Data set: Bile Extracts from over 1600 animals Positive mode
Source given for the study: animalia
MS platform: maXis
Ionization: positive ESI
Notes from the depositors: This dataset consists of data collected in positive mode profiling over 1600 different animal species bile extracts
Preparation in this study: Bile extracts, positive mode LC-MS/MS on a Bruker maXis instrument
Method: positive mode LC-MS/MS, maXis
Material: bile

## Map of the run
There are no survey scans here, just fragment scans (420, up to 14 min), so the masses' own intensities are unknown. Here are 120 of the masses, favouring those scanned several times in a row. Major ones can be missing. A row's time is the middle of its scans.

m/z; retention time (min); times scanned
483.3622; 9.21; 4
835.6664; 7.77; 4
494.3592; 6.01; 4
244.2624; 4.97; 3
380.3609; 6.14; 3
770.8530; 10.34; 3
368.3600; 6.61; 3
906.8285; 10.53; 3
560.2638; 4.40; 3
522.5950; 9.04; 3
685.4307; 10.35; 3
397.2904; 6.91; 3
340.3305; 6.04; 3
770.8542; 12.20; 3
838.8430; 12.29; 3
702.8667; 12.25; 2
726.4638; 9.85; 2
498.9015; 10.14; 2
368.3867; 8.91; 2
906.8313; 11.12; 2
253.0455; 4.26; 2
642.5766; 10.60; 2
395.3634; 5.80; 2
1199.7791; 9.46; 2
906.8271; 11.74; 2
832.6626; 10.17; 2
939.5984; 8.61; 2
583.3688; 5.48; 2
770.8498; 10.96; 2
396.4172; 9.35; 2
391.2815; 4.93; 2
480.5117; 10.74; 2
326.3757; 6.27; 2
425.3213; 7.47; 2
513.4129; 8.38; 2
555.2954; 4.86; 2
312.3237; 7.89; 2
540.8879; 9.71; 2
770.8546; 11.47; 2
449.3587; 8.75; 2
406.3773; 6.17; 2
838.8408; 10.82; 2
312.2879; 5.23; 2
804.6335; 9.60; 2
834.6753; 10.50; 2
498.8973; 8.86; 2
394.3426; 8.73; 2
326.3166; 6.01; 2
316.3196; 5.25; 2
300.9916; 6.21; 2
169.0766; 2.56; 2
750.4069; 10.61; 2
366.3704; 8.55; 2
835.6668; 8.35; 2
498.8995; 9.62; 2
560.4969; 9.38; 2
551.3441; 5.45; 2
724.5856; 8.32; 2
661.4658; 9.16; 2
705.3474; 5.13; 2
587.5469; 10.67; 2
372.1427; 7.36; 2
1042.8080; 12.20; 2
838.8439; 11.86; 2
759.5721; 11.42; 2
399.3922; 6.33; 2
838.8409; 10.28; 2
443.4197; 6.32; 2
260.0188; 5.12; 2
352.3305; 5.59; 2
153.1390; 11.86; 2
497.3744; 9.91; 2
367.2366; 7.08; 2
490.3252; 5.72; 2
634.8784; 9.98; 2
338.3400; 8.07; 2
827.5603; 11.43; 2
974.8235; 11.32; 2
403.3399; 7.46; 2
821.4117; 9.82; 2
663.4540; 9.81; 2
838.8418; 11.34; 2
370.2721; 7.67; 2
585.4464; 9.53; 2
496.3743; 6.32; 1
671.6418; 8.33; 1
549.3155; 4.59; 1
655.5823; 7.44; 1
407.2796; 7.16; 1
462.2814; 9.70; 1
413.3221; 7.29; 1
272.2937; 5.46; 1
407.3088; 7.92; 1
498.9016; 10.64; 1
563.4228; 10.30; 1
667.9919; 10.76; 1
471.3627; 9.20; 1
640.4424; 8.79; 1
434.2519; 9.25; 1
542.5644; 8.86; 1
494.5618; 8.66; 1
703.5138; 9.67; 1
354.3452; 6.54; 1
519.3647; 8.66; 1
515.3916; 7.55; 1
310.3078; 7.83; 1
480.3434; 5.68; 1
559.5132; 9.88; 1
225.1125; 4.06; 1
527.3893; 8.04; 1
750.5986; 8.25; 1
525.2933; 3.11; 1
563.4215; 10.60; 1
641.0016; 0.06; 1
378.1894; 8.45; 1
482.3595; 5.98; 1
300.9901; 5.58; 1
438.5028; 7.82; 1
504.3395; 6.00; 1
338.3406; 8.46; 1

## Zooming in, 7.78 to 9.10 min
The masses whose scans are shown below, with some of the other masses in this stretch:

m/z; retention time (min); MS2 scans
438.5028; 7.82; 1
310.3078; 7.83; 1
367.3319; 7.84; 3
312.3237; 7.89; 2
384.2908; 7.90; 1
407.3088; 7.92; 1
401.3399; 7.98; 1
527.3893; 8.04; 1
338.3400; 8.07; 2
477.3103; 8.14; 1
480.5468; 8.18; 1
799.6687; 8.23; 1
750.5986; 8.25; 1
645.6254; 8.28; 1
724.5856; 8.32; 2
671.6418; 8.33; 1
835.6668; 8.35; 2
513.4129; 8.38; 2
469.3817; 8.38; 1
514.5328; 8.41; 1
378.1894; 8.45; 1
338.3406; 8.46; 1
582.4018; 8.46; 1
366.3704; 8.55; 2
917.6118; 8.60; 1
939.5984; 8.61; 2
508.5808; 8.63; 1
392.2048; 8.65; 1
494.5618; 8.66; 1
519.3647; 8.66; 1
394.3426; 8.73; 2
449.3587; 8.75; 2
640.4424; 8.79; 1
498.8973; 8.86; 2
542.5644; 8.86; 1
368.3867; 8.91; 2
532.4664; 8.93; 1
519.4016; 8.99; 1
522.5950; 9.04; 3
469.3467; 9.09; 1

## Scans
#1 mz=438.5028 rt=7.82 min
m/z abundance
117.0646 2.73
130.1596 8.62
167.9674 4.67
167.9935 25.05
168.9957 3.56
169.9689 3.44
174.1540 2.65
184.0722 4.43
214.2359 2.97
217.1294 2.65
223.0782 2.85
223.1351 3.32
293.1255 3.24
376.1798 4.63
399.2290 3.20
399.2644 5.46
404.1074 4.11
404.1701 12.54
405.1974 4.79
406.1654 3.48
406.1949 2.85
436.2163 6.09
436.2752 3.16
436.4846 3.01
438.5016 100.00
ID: Low-mass fragments fit 130.1596 C8H20N+, 117.0646 C4H9N2O2+.

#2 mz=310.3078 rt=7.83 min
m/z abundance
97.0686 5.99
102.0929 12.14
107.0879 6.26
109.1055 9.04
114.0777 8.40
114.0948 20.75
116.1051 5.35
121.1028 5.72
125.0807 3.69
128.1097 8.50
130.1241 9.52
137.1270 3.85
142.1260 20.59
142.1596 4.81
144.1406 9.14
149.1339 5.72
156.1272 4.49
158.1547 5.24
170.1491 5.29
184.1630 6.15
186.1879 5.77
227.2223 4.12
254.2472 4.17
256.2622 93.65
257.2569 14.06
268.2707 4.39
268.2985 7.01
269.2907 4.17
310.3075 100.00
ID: Tentative composition C20H40NO+.
Chance of each structure for C20H39NO [M+H]+:
  N-pentylpentadec-9-enamide, CCCCCC=CCCCCCCCC(=O)NCCCCC 0.10
  other 0.90

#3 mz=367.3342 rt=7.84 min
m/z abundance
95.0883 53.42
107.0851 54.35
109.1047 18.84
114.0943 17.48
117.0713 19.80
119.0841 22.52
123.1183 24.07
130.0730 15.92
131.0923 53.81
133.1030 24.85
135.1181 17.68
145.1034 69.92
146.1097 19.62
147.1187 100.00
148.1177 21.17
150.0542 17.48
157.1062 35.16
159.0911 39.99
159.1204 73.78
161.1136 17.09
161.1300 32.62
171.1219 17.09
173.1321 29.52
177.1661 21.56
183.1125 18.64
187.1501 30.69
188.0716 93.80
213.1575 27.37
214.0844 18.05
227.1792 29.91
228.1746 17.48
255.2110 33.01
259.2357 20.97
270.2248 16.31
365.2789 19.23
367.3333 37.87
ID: Assigned product ions: 255.2110 C19H27+, 227.1792 C17H23+, 173.1321 C13H17+, 135.1181 C10H15+, 119.0841 C9H11+, 107.0851 C8H11+. Tentative composition C27H43+. Much of the strong signal is not assigned to this ion.

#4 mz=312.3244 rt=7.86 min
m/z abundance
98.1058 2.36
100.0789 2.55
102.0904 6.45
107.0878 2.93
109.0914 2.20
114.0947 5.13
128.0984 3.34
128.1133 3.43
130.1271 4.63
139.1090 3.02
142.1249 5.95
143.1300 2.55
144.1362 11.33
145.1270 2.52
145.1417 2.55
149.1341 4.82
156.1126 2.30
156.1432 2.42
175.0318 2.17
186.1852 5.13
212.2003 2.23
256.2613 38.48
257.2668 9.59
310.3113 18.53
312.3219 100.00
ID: Losses from the precursor: C4H8 to 256.2613. Ranked ion formulas (unconfirmed): C20H42NO+ 0.42.

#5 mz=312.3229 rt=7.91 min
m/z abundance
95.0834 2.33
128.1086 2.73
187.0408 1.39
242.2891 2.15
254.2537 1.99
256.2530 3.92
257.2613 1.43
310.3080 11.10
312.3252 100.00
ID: Tentative composition C20H42NO+. A better scan would help confirm this.

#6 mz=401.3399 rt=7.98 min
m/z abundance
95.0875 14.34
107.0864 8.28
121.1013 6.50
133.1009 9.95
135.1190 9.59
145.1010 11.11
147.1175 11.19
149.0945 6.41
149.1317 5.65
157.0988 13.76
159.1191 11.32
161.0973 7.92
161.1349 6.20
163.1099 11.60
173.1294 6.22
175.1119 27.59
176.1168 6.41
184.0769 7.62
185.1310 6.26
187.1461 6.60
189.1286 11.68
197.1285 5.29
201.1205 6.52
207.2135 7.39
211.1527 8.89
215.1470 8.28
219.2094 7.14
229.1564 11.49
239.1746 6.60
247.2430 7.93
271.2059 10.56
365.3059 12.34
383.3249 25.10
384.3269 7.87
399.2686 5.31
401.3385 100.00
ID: Assigned product ions: 189.1286 C13H17O+, 175.1119 C12H15O+, 163.1099 C11H15O+. The ion is C27H45O2+.

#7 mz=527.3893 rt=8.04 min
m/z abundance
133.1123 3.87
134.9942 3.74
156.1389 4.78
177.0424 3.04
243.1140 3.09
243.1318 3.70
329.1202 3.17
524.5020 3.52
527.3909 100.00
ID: Tentative composition C28H56NaO7+. A better scan would help confirm this.

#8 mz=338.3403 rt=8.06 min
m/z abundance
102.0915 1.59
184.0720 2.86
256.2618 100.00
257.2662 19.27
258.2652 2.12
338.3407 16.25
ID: Tentatively N-cyclohexylhexadecanamide, CCCCCCCCCCCCCCCC(=O)NC1CCCCC1 or a related isomer (C22H43NO, [M+H]+).

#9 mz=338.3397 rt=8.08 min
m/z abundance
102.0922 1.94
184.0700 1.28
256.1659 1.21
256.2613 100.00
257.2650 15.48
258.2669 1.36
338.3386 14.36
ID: Tentatively N-cyclohexylhexadecanamide, CCCCCCCCCCCCCCCC(=O)NC1CCCCC1 or a related isomer (C22H43NO, [M+H]+).

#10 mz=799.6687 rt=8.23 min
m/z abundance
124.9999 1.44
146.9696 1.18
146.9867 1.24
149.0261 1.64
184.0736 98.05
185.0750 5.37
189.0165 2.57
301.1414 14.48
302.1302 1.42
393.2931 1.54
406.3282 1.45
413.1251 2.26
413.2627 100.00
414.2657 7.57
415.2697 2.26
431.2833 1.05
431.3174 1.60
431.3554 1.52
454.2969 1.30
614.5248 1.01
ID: [M+H]+ of SM 41:2;O2, C46H91N2O6P (rule-based lipid annotation). Sum composition; the individual chains are not resolved.

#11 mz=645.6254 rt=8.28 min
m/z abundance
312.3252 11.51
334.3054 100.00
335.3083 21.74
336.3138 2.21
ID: Assigned product ions: 334.3054 C20H41NNaO+, 312.3252 C20H42NO+. Tentative composition C40H82N2NaO2+.

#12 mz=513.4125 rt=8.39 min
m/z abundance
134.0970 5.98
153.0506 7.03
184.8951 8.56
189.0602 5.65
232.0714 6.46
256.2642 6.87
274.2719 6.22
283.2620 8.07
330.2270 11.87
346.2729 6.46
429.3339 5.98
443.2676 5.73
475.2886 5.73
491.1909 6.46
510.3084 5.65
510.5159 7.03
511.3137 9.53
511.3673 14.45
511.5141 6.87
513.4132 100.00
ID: Tentative composition C28H58NaO6+. This ion alone may not settle the call.

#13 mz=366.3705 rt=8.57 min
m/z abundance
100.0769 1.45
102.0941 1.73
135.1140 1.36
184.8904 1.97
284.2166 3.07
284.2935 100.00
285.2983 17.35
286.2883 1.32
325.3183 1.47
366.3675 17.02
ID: Tentatively N-cyclohexyloctadecanamide, CCCCCCCCCCCCCCCCCC(=O)NC1CCCCC1 or a related isomer (C24H47NO, [M+H]+). A better scan would help confirm this.

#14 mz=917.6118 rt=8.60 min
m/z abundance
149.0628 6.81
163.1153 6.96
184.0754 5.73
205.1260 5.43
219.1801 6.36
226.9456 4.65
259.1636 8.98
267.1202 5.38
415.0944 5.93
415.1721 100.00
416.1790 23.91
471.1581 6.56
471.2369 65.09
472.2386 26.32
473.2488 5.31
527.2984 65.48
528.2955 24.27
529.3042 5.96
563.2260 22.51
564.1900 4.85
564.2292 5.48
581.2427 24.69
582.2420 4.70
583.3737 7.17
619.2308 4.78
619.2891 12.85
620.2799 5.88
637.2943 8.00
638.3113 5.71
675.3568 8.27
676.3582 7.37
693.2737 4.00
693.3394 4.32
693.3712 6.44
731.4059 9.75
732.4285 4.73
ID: Tentatively CC(C)(C)c1cc(CCC(=O)OCC(CO)(COC(=O)CCc2cc(C(C)(C)C)c(O)c(C(C)(C)C)c2)COC(=O)CCc2cc(C(C)(C)C)c(O)c(C(C)(C)C)c2)cc(C(C)(C)C)c1O (C56H84O10, [M+H]+). A better scan would help confirm this.
Chance of each structure for C56H84O10 [M+H]+:
  CC(C)(C)c1cc(CCC(=O)OCC(CO)(COC(=O)CCc2cc(C(C)(C)C)c(O)c(C(C)(C)C)c2)COC(=O)CCc2cc(C(C)(C)C)c(O)c(C(C)(C)C)c2)cc(C(C)(C)C)c1O 0.68
  other 0.32

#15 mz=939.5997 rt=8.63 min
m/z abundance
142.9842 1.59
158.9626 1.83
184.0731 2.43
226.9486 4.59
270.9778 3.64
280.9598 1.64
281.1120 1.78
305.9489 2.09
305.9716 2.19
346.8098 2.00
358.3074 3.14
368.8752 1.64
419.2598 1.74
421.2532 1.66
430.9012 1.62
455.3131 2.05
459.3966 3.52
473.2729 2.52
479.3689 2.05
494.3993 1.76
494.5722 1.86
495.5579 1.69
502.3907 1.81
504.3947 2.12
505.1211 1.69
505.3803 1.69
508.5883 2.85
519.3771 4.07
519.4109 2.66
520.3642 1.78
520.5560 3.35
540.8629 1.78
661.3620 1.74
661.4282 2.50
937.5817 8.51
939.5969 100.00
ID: Comes out with scan 14, and the two masses fit one molecule, C56H84O10, as [M+H]+ there and [M+Na]+ here. Without that clue: Tentative composition C51H88O13P+. A better scan would help confirm this.

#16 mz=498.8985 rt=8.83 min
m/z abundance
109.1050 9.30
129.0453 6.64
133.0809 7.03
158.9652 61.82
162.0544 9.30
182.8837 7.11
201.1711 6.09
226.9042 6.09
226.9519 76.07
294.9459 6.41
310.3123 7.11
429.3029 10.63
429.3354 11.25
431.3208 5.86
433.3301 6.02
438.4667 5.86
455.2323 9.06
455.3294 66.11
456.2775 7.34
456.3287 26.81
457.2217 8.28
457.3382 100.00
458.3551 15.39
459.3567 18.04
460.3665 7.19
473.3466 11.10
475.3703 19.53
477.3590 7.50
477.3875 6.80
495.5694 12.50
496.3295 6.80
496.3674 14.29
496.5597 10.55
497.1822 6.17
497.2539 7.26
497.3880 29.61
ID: Reads as salt cluster ion. A better scan would help confirm this.

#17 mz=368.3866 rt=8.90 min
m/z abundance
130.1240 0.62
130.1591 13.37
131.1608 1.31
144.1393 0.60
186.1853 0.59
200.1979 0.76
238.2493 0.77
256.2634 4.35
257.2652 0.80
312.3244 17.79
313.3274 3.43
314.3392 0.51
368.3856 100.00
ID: Fragment formulas: 312.3244 C20H42NO+, 256.2634 C16H34NO+, 130.1591 C8H20N+. C24H50NO+; most likely C24H49NO as [M+H]+. No structure assigned. Class: Fatty Acyls.
Chance of each structure for C24H49NO [M+H]+:
  N,N-dibutylhexadecanamide, CCCCCCCCCCCCCCCC(=O)N(CCCC)CCCC 0.29
  CCCCCCCCCCCCCCCC(=O)N(CC(C)C)CC(C)C (in silico) 0.10
  other 0.61

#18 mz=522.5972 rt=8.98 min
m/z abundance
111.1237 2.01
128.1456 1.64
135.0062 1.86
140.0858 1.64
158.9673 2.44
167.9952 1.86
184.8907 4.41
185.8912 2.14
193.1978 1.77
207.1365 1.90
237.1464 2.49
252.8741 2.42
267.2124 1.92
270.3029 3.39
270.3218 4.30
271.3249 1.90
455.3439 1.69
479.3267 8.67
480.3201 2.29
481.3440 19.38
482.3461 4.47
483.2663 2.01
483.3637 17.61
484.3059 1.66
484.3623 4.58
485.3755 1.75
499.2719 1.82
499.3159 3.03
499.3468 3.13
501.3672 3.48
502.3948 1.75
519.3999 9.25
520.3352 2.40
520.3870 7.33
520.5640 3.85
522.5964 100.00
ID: Tentative composition C36H76N+. A better scan would help confirm this.

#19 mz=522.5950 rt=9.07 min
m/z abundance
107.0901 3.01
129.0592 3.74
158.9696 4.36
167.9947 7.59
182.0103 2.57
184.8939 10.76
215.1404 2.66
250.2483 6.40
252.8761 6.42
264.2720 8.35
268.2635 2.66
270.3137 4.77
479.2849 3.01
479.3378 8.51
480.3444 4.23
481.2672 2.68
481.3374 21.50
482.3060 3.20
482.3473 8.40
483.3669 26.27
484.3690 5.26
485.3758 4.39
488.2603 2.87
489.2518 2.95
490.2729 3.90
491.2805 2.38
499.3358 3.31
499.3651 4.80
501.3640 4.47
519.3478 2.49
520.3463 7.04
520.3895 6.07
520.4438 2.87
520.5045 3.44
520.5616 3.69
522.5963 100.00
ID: The ion is C36H76N+. A better scan would help confirm this.

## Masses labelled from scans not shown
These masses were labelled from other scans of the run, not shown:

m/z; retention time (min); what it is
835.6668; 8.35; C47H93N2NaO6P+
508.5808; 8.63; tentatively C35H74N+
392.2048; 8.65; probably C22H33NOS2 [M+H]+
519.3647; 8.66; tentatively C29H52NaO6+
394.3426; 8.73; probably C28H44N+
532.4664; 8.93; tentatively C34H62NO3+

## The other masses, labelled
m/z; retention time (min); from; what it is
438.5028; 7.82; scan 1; not assigned
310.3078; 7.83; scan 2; tentatively C20H40NO+
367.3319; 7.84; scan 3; tentatively C27H43+ (the spectrum may be mixed)
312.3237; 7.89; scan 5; tentatively C20H42NO+
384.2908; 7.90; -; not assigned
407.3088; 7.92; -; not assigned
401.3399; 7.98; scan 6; probably C27H45O2+
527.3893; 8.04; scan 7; tentatively C28H56NaO7+
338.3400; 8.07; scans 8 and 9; tentatively N-cyclohexylhexadecanamide or an isomer, C22H43NO [M+H]+, usually a lab contaminant
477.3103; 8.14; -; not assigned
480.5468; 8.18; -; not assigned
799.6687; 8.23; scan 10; SM 41:2;O2, C46H91N2O6P [M+H]+
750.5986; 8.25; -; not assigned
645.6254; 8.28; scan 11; tentatively C40H82N2NaO2+
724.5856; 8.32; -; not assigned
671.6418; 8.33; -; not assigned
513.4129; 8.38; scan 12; tentatively C28H58NaO6+
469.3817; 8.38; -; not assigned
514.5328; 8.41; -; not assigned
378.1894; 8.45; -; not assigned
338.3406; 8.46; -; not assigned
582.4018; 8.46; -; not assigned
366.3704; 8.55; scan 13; tentatively N-cyclohexyloctadecanamide or an isomer, C24H47NO [M+H]+, usually a lab contaminant
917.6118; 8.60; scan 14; tentatively CC(C)(C)c1cc(CCC(=O)OCC(CO)(COC(=O)CCc2cc(C(C)(C)C)c(O)c(C(C)(C)C)c2)COC(=O)CCc2cc(C(C)(C)C)c(O)c(C(C)(C)C)c2)cc(C(C)(C)C)c1O, C56H84O10 [M+H]+, usually a lab contaminant
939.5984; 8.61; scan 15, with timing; tentatively C51H88O13P+, though it may just be [M+Na]+ of the molecule that gives 917.6118 (C56H84O10), usually a lab contaminant
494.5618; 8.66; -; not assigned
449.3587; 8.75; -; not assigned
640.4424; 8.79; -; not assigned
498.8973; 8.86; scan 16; probably a salt cluster ion
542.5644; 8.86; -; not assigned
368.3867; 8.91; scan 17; probably C24H49NO [M+H]+
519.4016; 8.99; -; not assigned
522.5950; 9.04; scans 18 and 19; tentatively C36H76N+
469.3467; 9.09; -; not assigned